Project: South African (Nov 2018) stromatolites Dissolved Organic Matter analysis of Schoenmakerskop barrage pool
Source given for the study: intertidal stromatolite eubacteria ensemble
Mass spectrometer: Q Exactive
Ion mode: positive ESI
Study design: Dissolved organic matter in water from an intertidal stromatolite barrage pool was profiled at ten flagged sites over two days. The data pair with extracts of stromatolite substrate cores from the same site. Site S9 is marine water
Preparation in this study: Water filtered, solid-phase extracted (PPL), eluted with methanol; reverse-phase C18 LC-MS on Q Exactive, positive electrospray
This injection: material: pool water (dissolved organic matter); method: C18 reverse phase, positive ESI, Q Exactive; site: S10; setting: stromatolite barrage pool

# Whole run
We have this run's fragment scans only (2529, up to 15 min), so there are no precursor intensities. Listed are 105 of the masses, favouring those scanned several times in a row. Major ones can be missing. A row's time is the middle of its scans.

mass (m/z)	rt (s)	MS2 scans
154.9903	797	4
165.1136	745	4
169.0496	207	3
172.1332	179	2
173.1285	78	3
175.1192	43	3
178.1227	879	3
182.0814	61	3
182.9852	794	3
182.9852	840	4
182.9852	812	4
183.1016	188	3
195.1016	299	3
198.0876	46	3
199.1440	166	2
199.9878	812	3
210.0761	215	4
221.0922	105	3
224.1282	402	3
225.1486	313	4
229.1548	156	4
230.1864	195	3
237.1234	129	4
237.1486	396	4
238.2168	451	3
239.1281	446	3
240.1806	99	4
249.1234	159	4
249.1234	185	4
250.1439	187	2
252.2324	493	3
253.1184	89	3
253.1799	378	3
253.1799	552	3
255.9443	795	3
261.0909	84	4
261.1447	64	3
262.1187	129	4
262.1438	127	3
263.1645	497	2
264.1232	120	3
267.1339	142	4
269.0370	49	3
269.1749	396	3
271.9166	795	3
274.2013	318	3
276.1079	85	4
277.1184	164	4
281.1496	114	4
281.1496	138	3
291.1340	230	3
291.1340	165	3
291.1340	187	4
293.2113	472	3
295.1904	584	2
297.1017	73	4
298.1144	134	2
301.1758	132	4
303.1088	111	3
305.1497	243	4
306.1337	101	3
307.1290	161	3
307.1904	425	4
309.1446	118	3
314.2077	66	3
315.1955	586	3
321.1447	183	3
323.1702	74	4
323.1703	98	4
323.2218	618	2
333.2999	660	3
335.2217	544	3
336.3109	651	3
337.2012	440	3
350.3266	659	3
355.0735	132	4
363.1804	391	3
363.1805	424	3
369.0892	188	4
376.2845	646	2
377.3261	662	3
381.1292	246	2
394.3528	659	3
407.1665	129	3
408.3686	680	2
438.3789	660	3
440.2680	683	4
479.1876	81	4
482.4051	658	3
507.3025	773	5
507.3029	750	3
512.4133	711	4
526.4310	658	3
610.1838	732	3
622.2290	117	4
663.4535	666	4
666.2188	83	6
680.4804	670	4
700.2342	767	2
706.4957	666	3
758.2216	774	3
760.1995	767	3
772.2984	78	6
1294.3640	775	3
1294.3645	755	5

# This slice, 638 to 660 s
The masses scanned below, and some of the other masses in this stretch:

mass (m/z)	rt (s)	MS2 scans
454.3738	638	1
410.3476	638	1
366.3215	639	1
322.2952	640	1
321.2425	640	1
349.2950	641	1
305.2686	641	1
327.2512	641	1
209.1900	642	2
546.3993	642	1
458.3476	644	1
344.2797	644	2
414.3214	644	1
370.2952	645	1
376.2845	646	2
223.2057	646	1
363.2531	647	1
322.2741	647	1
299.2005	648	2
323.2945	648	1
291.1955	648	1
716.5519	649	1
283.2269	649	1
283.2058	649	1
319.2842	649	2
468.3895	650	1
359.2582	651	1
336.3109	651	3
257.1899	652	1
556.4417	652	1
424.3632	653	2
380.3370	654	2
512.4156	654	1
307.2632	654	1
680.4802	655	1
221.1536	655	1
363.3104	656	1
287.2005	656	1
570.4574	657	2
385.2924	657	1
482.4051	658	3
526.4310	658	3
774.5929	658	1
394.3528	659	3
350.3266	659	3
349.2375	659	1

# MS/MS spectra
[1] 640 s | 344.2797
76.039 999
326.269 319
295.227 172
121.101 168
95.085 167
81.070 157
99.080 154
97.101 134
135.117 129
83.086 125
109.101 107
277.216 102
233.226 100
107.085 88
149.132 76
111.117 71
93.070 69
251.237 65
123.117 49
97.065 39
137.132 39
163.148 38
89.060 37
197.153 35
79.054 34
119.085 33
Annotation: Composition C19H38NO4+; not identified further. (p = 1.00). Likely class: Carboxylic acids and derivatives.
Annotated peaks: 76.039: C2H6NO2+; 81.070: C6H9+; 83.086: C6H11+; 93.070: C7H9+; 95.085: C7H11+; 97.101: C7H13+; 99.080: C6H11O+; 107.085: C8H11+; 109.101: C8H13+; 111.117: C8H15+; 123.117: C9H15+; 135.117: C10H15+; 149.132: C11H17+; 233.226: C17H29+; 251.237: C17H31O+ (loss of C2H7NO3); 277.216: C18H29O2+; 295.227: C18H31O3+; 326.269: C19H36NO3+ (loss of H2O)

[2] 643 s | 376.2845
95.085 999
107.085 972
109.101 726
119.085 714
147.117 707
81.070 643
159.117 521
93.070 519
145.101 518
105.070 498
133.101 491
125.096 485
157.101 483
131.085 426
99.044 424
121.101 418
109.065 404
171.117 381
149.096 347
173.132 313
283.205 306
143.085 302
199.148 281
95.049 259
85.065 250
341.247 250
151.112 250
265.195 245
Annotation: Level 3: related to the [M+NH4]+ ion of 7-ethenyl-1,4a,7-trimethyl-3,4,4b,5,6,9,10,10a-octahydro-2H-phenanthrene-1-carboxylic acid, C=CC1(C)C=C2CCC3C(C)(C(=O)O)CCCC3(C)C2CC1, with +C3H4O (+56.0262 Da). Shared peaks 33, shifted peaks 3. Likely C23H34O3, observed as [M+NH4]+. The scaffold is a hypothesis.
Annotated peaks: 81.070: C6H9+; 85.065: C5H9O+; 93.070: C7H9+; 95.049: C6H7O+; 95.085: C7H11+; 105.070: C8H9+; 107.085: C8H11+; 109.065: C7H9O+; 109.101: C8H13+; 119.085: C9H11+; 125.096: C8H13O+; 131.085: C10H11+; 133.101: C10H13+; 143.085: C11H11+; 145.101: C11H13+; 147.117: C11H15+; 149.096: C10H13O+; 151.112: C10H15O+; 157.101: C12H13+; 159.117: C12H15+; 171.117: C13H15+; 173.132: C13H17+; 199.148: C15H19+; 283.205: C20H27O+

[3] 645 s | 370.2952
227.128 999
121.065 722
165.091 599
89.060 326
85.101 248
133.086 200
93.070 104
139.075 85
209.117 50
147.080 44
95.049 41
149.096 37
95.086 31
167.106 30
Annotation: Likely formula C21H36O4 ([M+NH4]+, ion C21H40NO4+). (p = 0.99).
Candidates for C21H36O4 [M+NH4]+, with the chance of each: 0.29 CCCCCCC(C)(C)c1ccc(OCCOCCOCCO)cc1; 0.71 something else
Annotated peaks: 85.101: C6H13+; 93.070: C7H9+; 95.049: C6H7O+; 121.065: C8H9O+; 139.075: C8H11O2+; 147.080: C10H11O+; 165.091: C10H13O2+; 227.128: C12H19O4+

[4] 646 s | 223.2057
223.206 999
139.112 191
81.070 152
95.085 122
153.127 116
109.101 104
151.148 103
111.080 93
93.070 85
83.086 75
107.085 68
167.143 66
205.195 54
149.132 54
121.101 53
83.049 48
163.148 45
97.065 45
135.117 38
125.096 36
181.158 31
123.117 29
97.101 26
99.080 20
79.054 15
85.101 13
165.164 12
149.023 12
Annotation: Likely formula C15H26O ([M+H]+, ion C15H27O+). (p = 0.98).
Annotated peaks: 79.054: C6H7+; 81.070: C6H9+; 83.049: C5H7O+; 83.086: C6H11+; 85.101: C6H13+; 93.070: C7H9+; 95.085: C7H11+; 97.065: C6H9O+; 97.101: C7H13+; 99.080: C6H11O+; 107.085: C8H11+; 109.101: C8H13+; 111.080: C7H11O+; 123.117: C9H15+; 125.096: C8H13O+ (loss of C7H14); 135.117: C10H15+ (loss of C5H12O); 139.112: C9H15O+ (loss of C6H12); 149.132: C11H17+ (loss of C4H10O); 151.148: C11H19+ (loss of C4H8O); 153.127: C10H17O+ (loss of C5H10); 163.148: C12H19+ (loss of C3H8O); 165.164: C12H21+ (loss of C3H6O); 167.143: C11H19O+ (loss of C4H8); 181.158: C12H21O+ (loss of C3H6); 205.195: C15H25+ (loss of H2O); 223.206: precursor

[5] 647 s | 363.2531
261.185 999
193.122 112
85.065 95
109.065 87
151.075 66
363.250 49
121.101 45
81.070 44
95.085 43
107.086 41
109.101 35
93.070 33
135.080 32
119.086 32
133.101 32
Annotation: Composition C22H35O4+; not identified further. (p = 1.00).
Annotated peaks: 81.070: C6H9+; 85.065: C5H9O+; 95.085: C7H11+; 107.086: C8H11+; 109.065: C7H9O+; 151.075: C9H11O2+; 193.122: C12H17O2+; 261.185: C17H25O2+; 363.250: precursor

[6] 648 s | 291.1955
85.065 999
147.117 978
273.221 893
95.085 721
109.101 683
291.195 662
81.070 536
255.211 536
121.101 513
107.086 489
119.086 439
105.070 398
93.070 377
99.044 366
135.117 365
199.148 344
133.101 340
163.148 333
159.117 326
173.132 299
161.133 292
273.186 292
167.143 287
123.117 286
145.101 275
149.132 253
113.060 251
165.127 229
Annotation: Composition C18H27O3+; not identified further. (p = 0.99).
Annotated peaks: 81.070: C6H9+; 85.065: C5H9O+; 93.070: C7H9+; 95.085: C7H11+; 99.044: C5H7O2+; 105.070: C8H9+; 107.086: C8H11+; 109.101: C8H13+; 113.060: C6H9O2+; 119.086: C9H11+; 123.117: C9H15+; 133.101: C10H13+; 135.117: C10H15+; 145.101: C11H13+; 147.117: C11H15+; 149.132: C11H17+; 159.117: C12H15+; 161.133: C12H17+; 163.148: C12H19+; 165.127: C11H17O+; 167.143: C11H19O+; 173.132: C13H17+; 199.148: C15H19+ (loss of C3H8O3); 273.186: C18H25O2+ (loss of H2O); 291.195: precursor

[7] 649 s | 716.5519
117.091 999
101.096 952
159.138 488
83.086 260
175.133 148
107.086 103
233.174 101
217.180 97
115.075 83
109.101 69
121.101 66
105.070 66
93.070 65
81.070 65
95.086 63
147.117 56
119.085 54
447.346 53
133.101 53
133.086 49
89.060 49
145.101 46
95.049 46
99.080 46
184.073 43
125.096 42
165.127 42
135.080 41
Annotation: Likely formula C36H74O12 ([M+NH4]+, ion C36H78NO12+). (p = 0.95).
Candidates for C36H74O12 [M+NH4]+, with the chance of each: 0.10 CC(O)COC(C)COC(C)COC(C)COC(C)COC(C)COC(C)COC(C)COC(C)COC(C)COC(C)COC(C)C (in silico); 0.90 something else
Annotated peaks: 81.070: C6H9+; 83.086: C6H11+; 89.060: C4H9O2+; 93.070: C7H9+; 95.049: C6H7O+; 95.086: C7H11+; 99.080: C6H11O+; 101.096: C6H13O+; 105.070: C8H9+; 107.086: C8H11+; 109.101: C8H13+; 115.075: C6H11O2+; 117.091: C6H13O2+; 119.085: C9H11+; 125.096: C8H13O+; 133.086: C6H13O3+; 133.101: C10H13+; 135.080: C9H11O+; 145.101: C11H13+; 147.117: C11H15+; 159.138: C9H19O2+; 165.127: C11H17O+; 175.133: C9H19O3+; 217.180: C12H25O3+; 233.174: C12H25O4+

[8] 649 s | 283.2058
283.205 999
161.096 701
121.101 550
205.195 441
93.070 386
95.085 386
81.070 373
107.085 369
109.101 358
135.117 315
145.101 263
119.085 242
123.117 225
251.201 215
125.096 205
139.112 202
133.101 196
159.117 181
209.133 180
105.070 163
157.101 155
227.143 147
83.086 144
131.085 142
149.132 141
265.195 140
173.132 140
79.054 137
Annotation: Composition C20H27O+; not identified further. (p = 1.00).
Annotated peaks: 79.054: C6H7+; 81.070: C6H9+; 83.086: C6H11+; 93.070: C7H9+; 95.085: C7H11+; 105.070: C8H9+; 107.085: C8H11+; 109.101: C8H13+; 119.085: C9H11+; 123.117: C9H15+; 125.096: C8H13O+; 131.085: C10H11+; 133.101: C10H13+; 135.117: C10H15+; 139.112: C9H15O+; 145.101: C11H13+; 149.132: C11H17+; 157.101: C12H13+; 159.117: C12H15+; 161.096: C11H13O+; 173.132: C13H17+; 209.133: C16H17+ (loss of C4H10O); 227.143: C16H19O+ (loss of C4H8); 265.195: C20H25+ (loss of H2O); 283.205: precursor

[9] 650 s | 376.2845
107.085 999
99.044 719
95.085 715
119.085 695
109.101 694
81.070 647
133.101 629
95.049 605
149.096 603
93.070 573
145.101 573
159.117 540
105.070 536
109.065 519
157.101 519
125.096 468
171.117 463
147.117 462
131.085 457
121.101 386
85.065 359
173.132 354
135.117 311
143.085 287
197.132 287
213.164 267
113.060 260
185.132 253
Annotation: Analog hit: 7-ethenyl-1,4a,7-trimethyl-3,4,4b,5,6,9,10,10a-octahydro-2H-phenanthrene-1-carboxylic acid | C=CC1(C)C=C2CCC3C(C)(C(=O)O)CCCC3(C)C2CC1 | [M+NH4]+ | delta +56.0262 | +C3H4O. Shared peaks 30, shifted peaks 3. That gives C23H34O3 ([M+NH4]+). The link is tentative.
Annotated peaks: 81.070: C6H9+; 85.065: C5H9O+; 93.070: C7H9+; 95.049: C6H7O+; 95.085: C7H11+; 105.070: C8H9+; 107.085: C8H11+; 109.065: C7H9O+; 109.101: C8H13+; 119.085: C9H11+; 125.096: C8H13O+; 131.085: C10H11+; 133.101: C10H13+; 135.117: C10H15+; 143.085: C11H11+; 145.101: C11H13+; 147.117: C11H15+; 149.096: C10H13O+; 157.101: C12H13+; 159.117: C12H15+; 171.117: C13H15+; 173.132: C13H17+; 185.132: C14H17+; 197.132: C15H17+; 213.164: C16H21+

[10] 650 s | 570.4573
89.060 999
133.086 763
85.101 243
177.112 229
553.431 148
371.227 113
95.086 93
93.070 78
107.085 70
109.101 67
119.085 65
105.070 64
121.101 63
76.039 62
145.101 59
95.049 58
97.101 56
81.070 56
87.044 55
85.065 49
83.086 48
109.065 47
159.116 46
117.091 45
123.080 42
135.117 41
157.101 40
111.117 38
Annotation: Likely formula C29H60O9 ([M+NH4]+, ion C29H64NO9+). (p = 0.94). Likely class: Organooxygen compounds.
Annotated peaks: 81.070: C6H9+; 83.086: C6H11+; 85.065: C5H9O+; 85.101: C6H13+; 87.044: C4H7O2+; 89.060: C4H9O2+; 93.070: C7H9+; 95.049: C6H7O+; 95.086: C7H11+; 97.101: C7H13+; 105.070: C8H9+; 107.085: C8H11+; 109.065: C7H9O+; 109.101: C8H13+; 117.091: C6H13O2+; 119.085: C9H11+; 123.080: C8H11O+; 133.086: C6H13O3+; 135.117: C10H15+; 145.101: C11H13+; 157.101: C12H13+; 159.116: C12H15+; 177.112: C8H17O4+; 371.227: C16H35O9+; 553.431: C29H61O9+ (loss of NH3)

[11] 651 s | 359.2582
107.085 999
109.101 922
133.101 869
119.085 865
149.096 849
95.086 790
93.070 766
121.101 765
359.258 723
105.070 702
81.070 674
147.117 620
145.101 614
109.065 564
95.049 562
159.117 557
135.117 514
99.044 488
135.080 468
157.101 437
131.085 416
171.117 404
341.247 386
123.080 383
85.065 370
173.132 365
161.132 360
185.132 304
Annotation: Comes out with scan 2, and the two masses fit one molecule, C23H34O3, as [M+NH4]+ there and [M+H]+ here. That would make the ion C23H35O3+.
Annotated peaks: 81.070: C6H9+; 85.065: C5H9O+; 93.070: C7H9+; 95.086: C7H11+; 105.070: C8H9+; 107.085: C8H11+; 109.065: C7H9O+; 109.101: C8H13+; 119.085: C9H11+; 123.080: C8H11O+; 131.085: C10H11+; 133.101: C10H13+; 135.080: C9H11O+; 135.117: C10H15+; 145.101: C11H13+; 147.117: C11H15+; 149.096: C10H13O+; 157.101: C12H13+; 159.117: C12H15+; 161.132: C12H17+; 171.117: C13H15+; 173.132: C13H17+; 185.132: C14H17+; 359.258: precursor

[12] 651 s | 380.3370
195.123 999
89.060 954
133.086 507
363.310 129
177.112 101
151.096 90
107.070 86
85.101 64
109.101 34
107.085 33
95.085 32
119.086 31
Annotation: Likely 3,6,9,12-Tetraoxatetracosan-1-ol, CCCCCCCCCCCCOCCOCCOCCOCCO or a close isomer (C20H42O5, [M+NH4]+). (p = 0.81). Likely class: Organooxygen compounds.
Annotated peaks: 85.101: C6H13+; 107.070: C4H11O3+; 151.096: C6H15O4+; 195.123: C8H19O5+; 363.310: C20H43O5+ (loss of NH3)

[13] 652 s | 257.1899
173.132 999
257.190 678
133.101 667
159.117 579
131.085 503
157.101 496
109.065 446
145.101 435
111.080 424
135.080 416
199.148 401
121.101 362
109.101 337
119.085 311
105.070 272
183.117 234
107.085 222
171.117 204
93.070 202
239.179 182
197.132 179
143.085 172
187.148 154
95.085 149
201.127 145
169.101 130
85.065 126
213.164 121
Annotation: Composition C18H25O+; not identified further. (p = 1.00).
Annotated peaks: 85.065: C5H9O+; 93.070: C7H9+; 95.085: C7H11+; 105.070: C8H9+; 107.085: C8H11+; 109.065: C7H9O+; 109.101: C8H13+; 111.080: C7H11O+; 119.085: C9H11+; 131.085: C10H11+; 133.101: C10H13+; 135.080: C9H11O+; 143.085: C11H11+; 145.101: C11H13+; 157.101: C12H13+; 159.117: C12H15+ (loss of C6H10O); 169.101: C13H13+ (loss of C5H12O); 171.117: C13H15+ (loss of C5H10O); 173.132: C13H17+ (loss of C5H8O); 183.117: C14H15+ (loss of C4H10O); 187.148: C14H19+ (loss of C4H6O); 197.132: C15H17+ (loss of C3H8O); 199.148: C15H19+ (loss of C3H6O); 201.127: C14H17O+ (loss of C4H8); 213.164: C16H21+ (loss of C2H4O); 239.179: C18H23+ (loss of H2O); 257.190: precursor

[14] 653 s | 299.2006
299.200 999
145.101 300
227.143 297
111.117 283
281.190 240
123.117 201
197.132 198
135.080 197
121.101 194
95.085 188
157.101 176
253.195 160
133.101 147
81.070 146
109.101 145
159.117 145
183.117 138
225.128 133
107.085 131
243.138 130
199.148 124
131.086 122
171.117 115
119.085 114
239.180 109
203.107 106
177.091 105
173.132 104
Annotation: Composition C20H27O2+; not identified further. (p = 1.00).
Candidates for C20H28O3 [M+H-H2O]+, with the chance of each: 0.39 5,6-epoxyretinoate, CC(C=CC12OC1(C)CCCC2(C)C)=CC=CC(C)=CC(=O)O; 0.21 hydroxyretinoate, CC(C=CC1=C(C)C(O)CCC1(C)C)=CC=CC(C)=CC(=O)O; 0.15 CC(C=CC=C(C)C1C=C2C(C)(C)CCCC2(C)O1)=CC(=O)O; 0.04 18-hydroxyretinoate, CC(C=CC1=C(CO)CCCC1(C)C)=CC=CC(C)=CC(=O)O; 0.04 CC(C=CC1=C(C)CCCC1(C)C)=CC=CC(C)=CC(=O)OO; 0.17 something else
Annotated peaks: 81.070: C6H9+; 95.085: C7H11+; 107.085: C8H11+; 109.101: C8H13+; 111.117: C8H15+; 119.085: C9H11+; 123.117: C9H15+; 131.086: C10H11+; 133.101: C10H13+; 135.080: C9H11O+; 145.101: C11H13+; 157.101: C12H13+; 159.117: C12H15+; 171.117: C13H15+; 173.132: C13H17+; 177.091: C11H13O2+; 183.117: C14H15+; 197.132: C15H17+; 199.148: C15H19+; 203.107: C13H15O2+ (loss of C7H12); 225.128: C16H17O+ (loss of C4H10O); 227.143: C16H19O+ (loss of C4H8O); 239.180: C18H23+ (loss of C2H4O2); 243.138: C16H19O2+ (loss of C4H8); 253.195: C19H25+ (loss of CH2O2); 281.190: C20H25O+ (loss of H2O); 299.200: precursor

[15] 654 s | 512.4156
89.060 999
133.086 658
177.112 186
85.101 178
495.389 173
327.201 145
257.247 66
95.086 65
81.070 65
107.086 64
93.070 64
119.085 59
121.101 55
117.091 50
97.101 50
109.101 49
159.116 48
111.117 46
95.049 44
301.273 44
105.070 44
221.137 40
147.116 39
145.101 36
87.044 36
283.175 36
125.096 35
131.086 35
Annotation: Likely formula C26H54O8 ([M+NH4]+, ion C26H58NO8+). (p = 0.96).
Annotated peaks: 81.070: C6H9+; 85.101: C6H13+; 89.060: C4H9O2+; 93.070: C7H9+; 95.049: C6H7O+; 95.086: C7H11+; 97.101: C7H13+; 105.070: C8H9+; 107.086: C8H11+; 109.101: C8H13+; 111.117: C8H15+; 117.091: C6H13O2+; 119.085: C9H11+; 133.086: C6H13O3+; 159.116: C12H15+; 177.112: C8H17O4+; 257.247: C16H33O2+; 327.201: C14H31O8+; 495.389: C26H55O8+ (loss of NH3)

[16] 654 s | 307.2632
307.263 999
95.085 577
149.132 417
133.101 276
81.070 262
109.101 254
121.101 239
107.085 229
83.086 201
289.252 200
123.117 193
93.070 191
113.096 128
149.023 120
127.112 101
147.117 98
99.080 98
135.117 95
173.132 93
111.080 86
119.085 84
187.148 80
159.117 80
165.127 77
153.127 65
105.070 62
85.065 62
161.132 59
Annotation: Likely formula C20H34O2 ([M+H]+, ion C20H35O2+). (p = 0.84).
Annotated peaks: 81.070: C6H9+; 83.086: C6H11+; 85.065: C5H9O+; 93.070: C7H9+; 95.085: C7H11+; 99.080: C6H11O+; 105.070: C8H9+; 107.085: C8H11+; 109.101: C8H13+; 111.080: C7H11O+; 113.096: C7H13O+; 119.085: C9H11+; 123.117: C9H15+; 127.112: C8H15O+; 133.101: C10H13+; 135.117: C10H15+; 147.117: C11H15+; 149.132: C11H17+; 153.127: C10H17O+; 159.117: C12H15+; 161.132: C12H17+; 165.127: C11H17O+; 289.252: C20H33O+ (loss of H2O); 307.263: precursor

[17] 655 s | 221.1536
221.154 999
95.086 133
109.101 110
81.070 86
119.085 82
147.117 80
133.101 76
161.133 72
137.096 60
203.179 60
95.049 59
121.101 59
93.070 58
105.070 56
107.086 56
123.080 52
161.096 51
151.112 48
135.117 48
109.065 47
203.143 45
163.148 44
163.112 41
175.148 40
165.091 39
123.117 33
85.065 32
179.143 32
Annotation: Composition C14H21O2+; not identified further. (p = 0.99).
Annotated peaks: 81.070: C6H9+; 85.065: C5H9O+; 93.070: C7H9+; 95.049: C6H7O+; 95.086: C7H11+; 105.070: C8H9+; 107.086: C8H11+; 109.065: C7H9O+; 109.101: C8H13+; 119.085: C9H11+; 123.080: C8H11O+ (loss of C6H10O); 123.117: C9H15+ (loss of C5H6O2); 133.101: C10H13+ (loss of C4H8O2); 135.117: C10H15+ (loss of C4H6O2); 137.096: C9H13O+ (loss of C5H8O); 147.117: C11H15+ (loss of C3H6O2); 151.112: C10H15O+ (loss of C4H6O); 161.096: C11H13O+ (loss of C3H8O); 161.133: C12H17+ (loss of C2H4O2); 163.112: C11H15O+ (loss of C3H6O); 163.148: C12H19+ (loss of C2H2O2); 165.091: C10H13O2+ (loss of C4H8); 175.148: C13H19+ (loss of CH2O2); 179.143: C12H19O+ (loss of C2H2O); 203.143: C14H19O+ (loss of H2O); 221.154: precursor

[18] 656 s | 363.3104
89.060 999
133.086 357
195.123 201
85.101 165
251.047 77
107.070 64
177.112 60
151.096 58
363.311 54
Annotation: Elutes with scan 12, and together they fit one molecule, C20H42O5, as [M+NH4]+ there and [M+H]+ here. That would make the ion C20H43O5+.
Annotated peaks: 85.101: C6H13+; 107.070: C4H11O3+; 151.096: C6H15O4+; 195.123: C8H19O5+; 363.311: precursor

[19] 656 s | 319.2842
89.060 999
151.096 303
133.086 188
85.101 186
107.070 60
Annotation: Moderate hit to Triethylene Glycol Monododecyl Ether, CCCCCCCCCCCCOCCOCCOCCO; C18H38O4 as [M+H]+. The formula is firmer than the structure. Chain, branch and double-bond positions are not determined.
Annotated peaks: 85.101: C6H13+; 107.070: C4H11O3+; 151.096: C6H15O4+

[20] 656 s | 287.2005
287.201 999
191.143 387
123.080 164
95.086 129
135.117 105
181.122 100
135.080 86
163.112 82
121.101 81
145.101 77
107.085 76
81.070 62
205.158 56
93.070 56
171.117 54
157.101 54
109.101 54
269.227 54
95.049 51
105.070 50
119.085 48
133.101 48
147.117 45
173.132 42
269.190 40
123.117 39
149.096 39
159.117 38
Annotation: Composition C19H27O2+; not identified further. (p = 1.00).
Annotated peaks: 81.070: C6H9+; 93.070: C7H9+; 95.049: C6H7O+; 95.086: C7H11+; 105.070: C8H9+; 107.085: C8H11+; 109.101: C8H13+; 119.085: C9H11+; 123.080: C8H11O+; 123.117: C9H15+; 133.101: C10H13+; 135.080: C9H11O+; 135.117: C10H15+; 145.101: C11H13+; 147.117: C11H15+; 149.096: C10H13O+; 157.101: C12H13+; 159.117: C12H15+; 163.112: C11H15O+; 171.117: C13H15+; 173.132: C13H17+; 181.122: C11H17O2+; 191.143: C13H19O+ (loss of C6H8O); 205.158: C14H21O+ (loss of C5H6O); 269.190: C19H25O+ (loss of H2O); 287.201: precursor

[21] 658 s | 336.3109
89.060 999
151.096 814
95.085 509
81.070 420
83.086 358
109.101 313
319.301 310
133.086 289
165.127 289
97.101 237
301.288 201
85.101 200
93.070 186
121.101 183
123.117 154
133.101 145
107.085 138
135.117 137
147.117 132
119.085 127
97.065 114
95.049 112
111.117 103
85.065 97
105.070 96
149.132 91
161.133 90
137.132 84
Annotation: Appears at about the same time as scan 19, and the two masses fit one molecule, C18H38O4, as [M+H]+ there and [M+NH4]+ here. Likely Triethylene Glycol Monododecyl Ether, CCCCCCCCCCCCOCCOCCOCCO or a close isomer (C18H38O4, [M+NH4]+). (p = 0.77).
Annotated peaks: 81.070: C6H9+; 83.086: C6H11+; 85.065: C5H9O+; 85.101: C6H13+; 93.070: C7H9+; 95.049: C6H7O+; 95.085: C7H11+; 97.065: C6H9O+; 97.101: C7H13+; 105.070: C8H9+; 107.085: C8H11+; 109.101: C8H13+; 111.117: C8H15+; 119.085: C9H11+; 123.117: C9H15+; 133.101: C10H13+; 135.117: C10H15+; 137.132: C10H17+; 147.117: C11H15+; 149.132: C11H17+; 151.096: C6H15O4+; 161.133: C12H17+; 165.127: C11H17O+

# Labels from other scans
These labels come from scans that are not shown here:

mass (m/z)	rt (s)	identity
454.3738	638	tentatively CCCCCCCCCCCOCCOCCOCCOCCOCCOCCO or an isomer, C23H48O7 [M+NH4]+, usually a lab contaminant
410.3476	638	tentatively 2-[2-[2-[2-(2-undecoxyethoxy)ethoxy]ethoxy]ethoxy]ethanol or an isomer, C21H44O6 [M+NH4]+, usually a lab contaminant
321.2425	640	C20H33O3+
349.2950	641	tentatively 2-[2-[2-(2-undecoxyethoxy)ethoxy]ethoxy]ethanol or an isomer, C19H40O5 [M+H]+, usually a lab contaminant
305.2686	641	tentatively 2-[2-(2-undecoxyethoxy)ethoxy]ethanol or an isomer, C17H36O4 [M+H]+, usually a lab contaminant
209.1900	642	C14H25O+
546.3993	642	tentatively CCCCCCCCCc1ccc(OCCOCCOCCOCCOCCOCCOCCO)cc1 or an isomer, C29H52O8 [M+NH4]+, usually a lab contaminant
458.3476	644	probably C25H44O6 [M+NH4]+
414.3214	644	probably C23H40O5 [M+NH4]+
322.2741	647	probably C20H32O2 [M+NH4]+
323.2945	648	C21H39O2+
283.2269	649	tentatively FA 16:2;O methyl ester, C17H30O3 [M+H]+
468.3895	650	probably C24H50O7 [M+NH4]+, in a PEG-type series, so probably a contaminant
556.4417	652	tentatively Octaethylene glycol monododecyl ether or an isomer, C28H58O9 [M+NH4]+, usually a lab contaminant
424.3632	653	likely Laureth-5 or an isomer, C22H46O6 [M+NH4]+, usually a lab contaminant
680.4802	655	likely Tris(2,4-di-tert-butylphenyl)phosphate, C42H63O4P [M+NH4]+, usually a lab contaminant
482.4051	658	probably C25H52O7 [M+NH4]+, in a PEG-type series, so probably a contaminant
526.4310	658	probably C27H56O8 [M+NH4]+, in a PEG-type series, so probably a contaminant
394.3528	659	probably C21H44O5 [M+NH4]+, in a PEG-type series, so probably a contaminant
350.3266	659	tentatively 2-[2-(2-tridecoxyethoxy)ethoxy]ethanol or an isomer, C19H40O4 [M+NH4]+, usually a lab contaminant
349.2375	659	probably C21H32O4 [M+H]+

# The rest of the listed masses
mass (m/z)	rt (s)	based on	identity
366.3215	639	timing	probably [M+NH4]+ of the molecule that gives 349.2950 (C19H40O5), usually a lab contaminant
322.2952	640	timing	probably [M+NH4]+ of the molecule that gives 305.2686 (tentatively 2-[2-(2-undecoxyethoxy)ethoxy]ethanol or an isomer), usually a lab contaminant
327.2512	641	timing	probably [M+Na]+ of the molecule that gives 305.2686 (tentatively 2-[2-(2-undecoxyethoxy)ethoxy]ethanol or an isomer), usually a lab contaminant
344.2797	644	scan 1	C19H38NO4+
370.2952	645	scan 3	probably C21H36O4 [M+NH4]+
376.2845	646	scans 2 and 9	probably C23H34O3 [M+NH4]+
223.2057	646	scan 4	probably C15H26O [M+H]+
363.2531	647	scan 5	C22H35O4+
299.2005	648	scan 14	C20H27O2+
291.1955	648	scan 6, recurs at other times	C18H27O3+ (perhaps background, or a peak's tail)
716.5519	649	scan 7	probably C36H74O12 [M+NH4]+, in a PEG-type series, so probably a contaminant
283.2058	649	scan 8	C20H27O+
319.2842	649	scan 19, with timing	probably [M+H]+ of the molecule that gives 336.3109 (likely Triethylene Glycol Monododecyl Ether or an isomer), usually a lab contaminant
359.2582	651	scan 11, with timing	probably [M+H]+ of the molecule that gives 376.2845 (C23H34O3)
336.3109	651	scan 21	likely Triethylene Glycol Monododecyl Ether or an isomer, C18H38O4 [M+NH4]+, usually a lab contaminant
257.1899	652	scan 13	C18H25O+
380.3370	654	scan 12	likely 3,6,9,12-Tetraoxatetracosan-1-ol or an isomer, C20H42O5 [M+NH4]+, usually a lab contaminant
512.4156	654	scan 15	probably C26H54O8 [M+NH4]+, in a PEG-type series, so probably a contaminant
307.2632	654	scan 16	probably C20H34O2 [M+H]+
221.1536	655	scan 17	C14H21O2+
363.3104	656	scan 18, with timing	probably [M+H]+ of the molecule that gives 380.3370 (likely 3,6,9,12-Tetraoxatetracosan-1-ol or an isomer), usually a lab contaminant
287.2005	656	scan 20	C19H27O2+
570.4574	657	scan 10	probably C29H60O9 [M+NH4]+, in a PEG-type series, so probably a contaminant
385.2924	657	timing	probably [M+Na]+ of the molecule that gives 380.3370 (likely 3,6,9,12-Tetraoxatetracosan-1-ol or an isomer), usually a lab contaminant
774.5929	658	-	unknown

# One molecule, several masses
- At 641 s, 2 masses probably come from one molecule, tentatively 2-[2-[2-(2-undecoxyethoxy)ethoxy]ethoxy]ethanol or an isomer (C19H40O5), usually a lab contaminant: 349.2950 [M+H]+ and 366.3215 [M+NH4]+.
- At 641 s, 3 masses probably come from one molecule, tentatively 2-[2-(2-undecoxyethoxy)ethoxy]ethanol or an isomer (C17H36O4), usually a lab contaminant: 305.2686 [M+H]+, 327.2512 [M+Na]+ and 322.2952 [M+NH4]+.
- At 646 s, 2 masses probably come from one molecule, C23H34O3: 376.2845 [M+NH4]+ and 359.2582 [M+H]+.
- At 651 s, 2 masses probably come from one molecule, likely Triethylene Glycol Monododecyl Ether or an isomer (C18H38O4), usually a lab contaminant: 336.3109 [M+NH4]+ and 319.2842 [M+H]+.
- At 654 s, 3 masses probably come from one molecule, likely 3,6,9,12-Tetraoxatetracosan-1-ol or an isomer (C20H42O5), usually a lab contaminant: 380.3370 [M+NH4]+, 363.3104 [M+H]+ and 385.2924 [M+Na]+.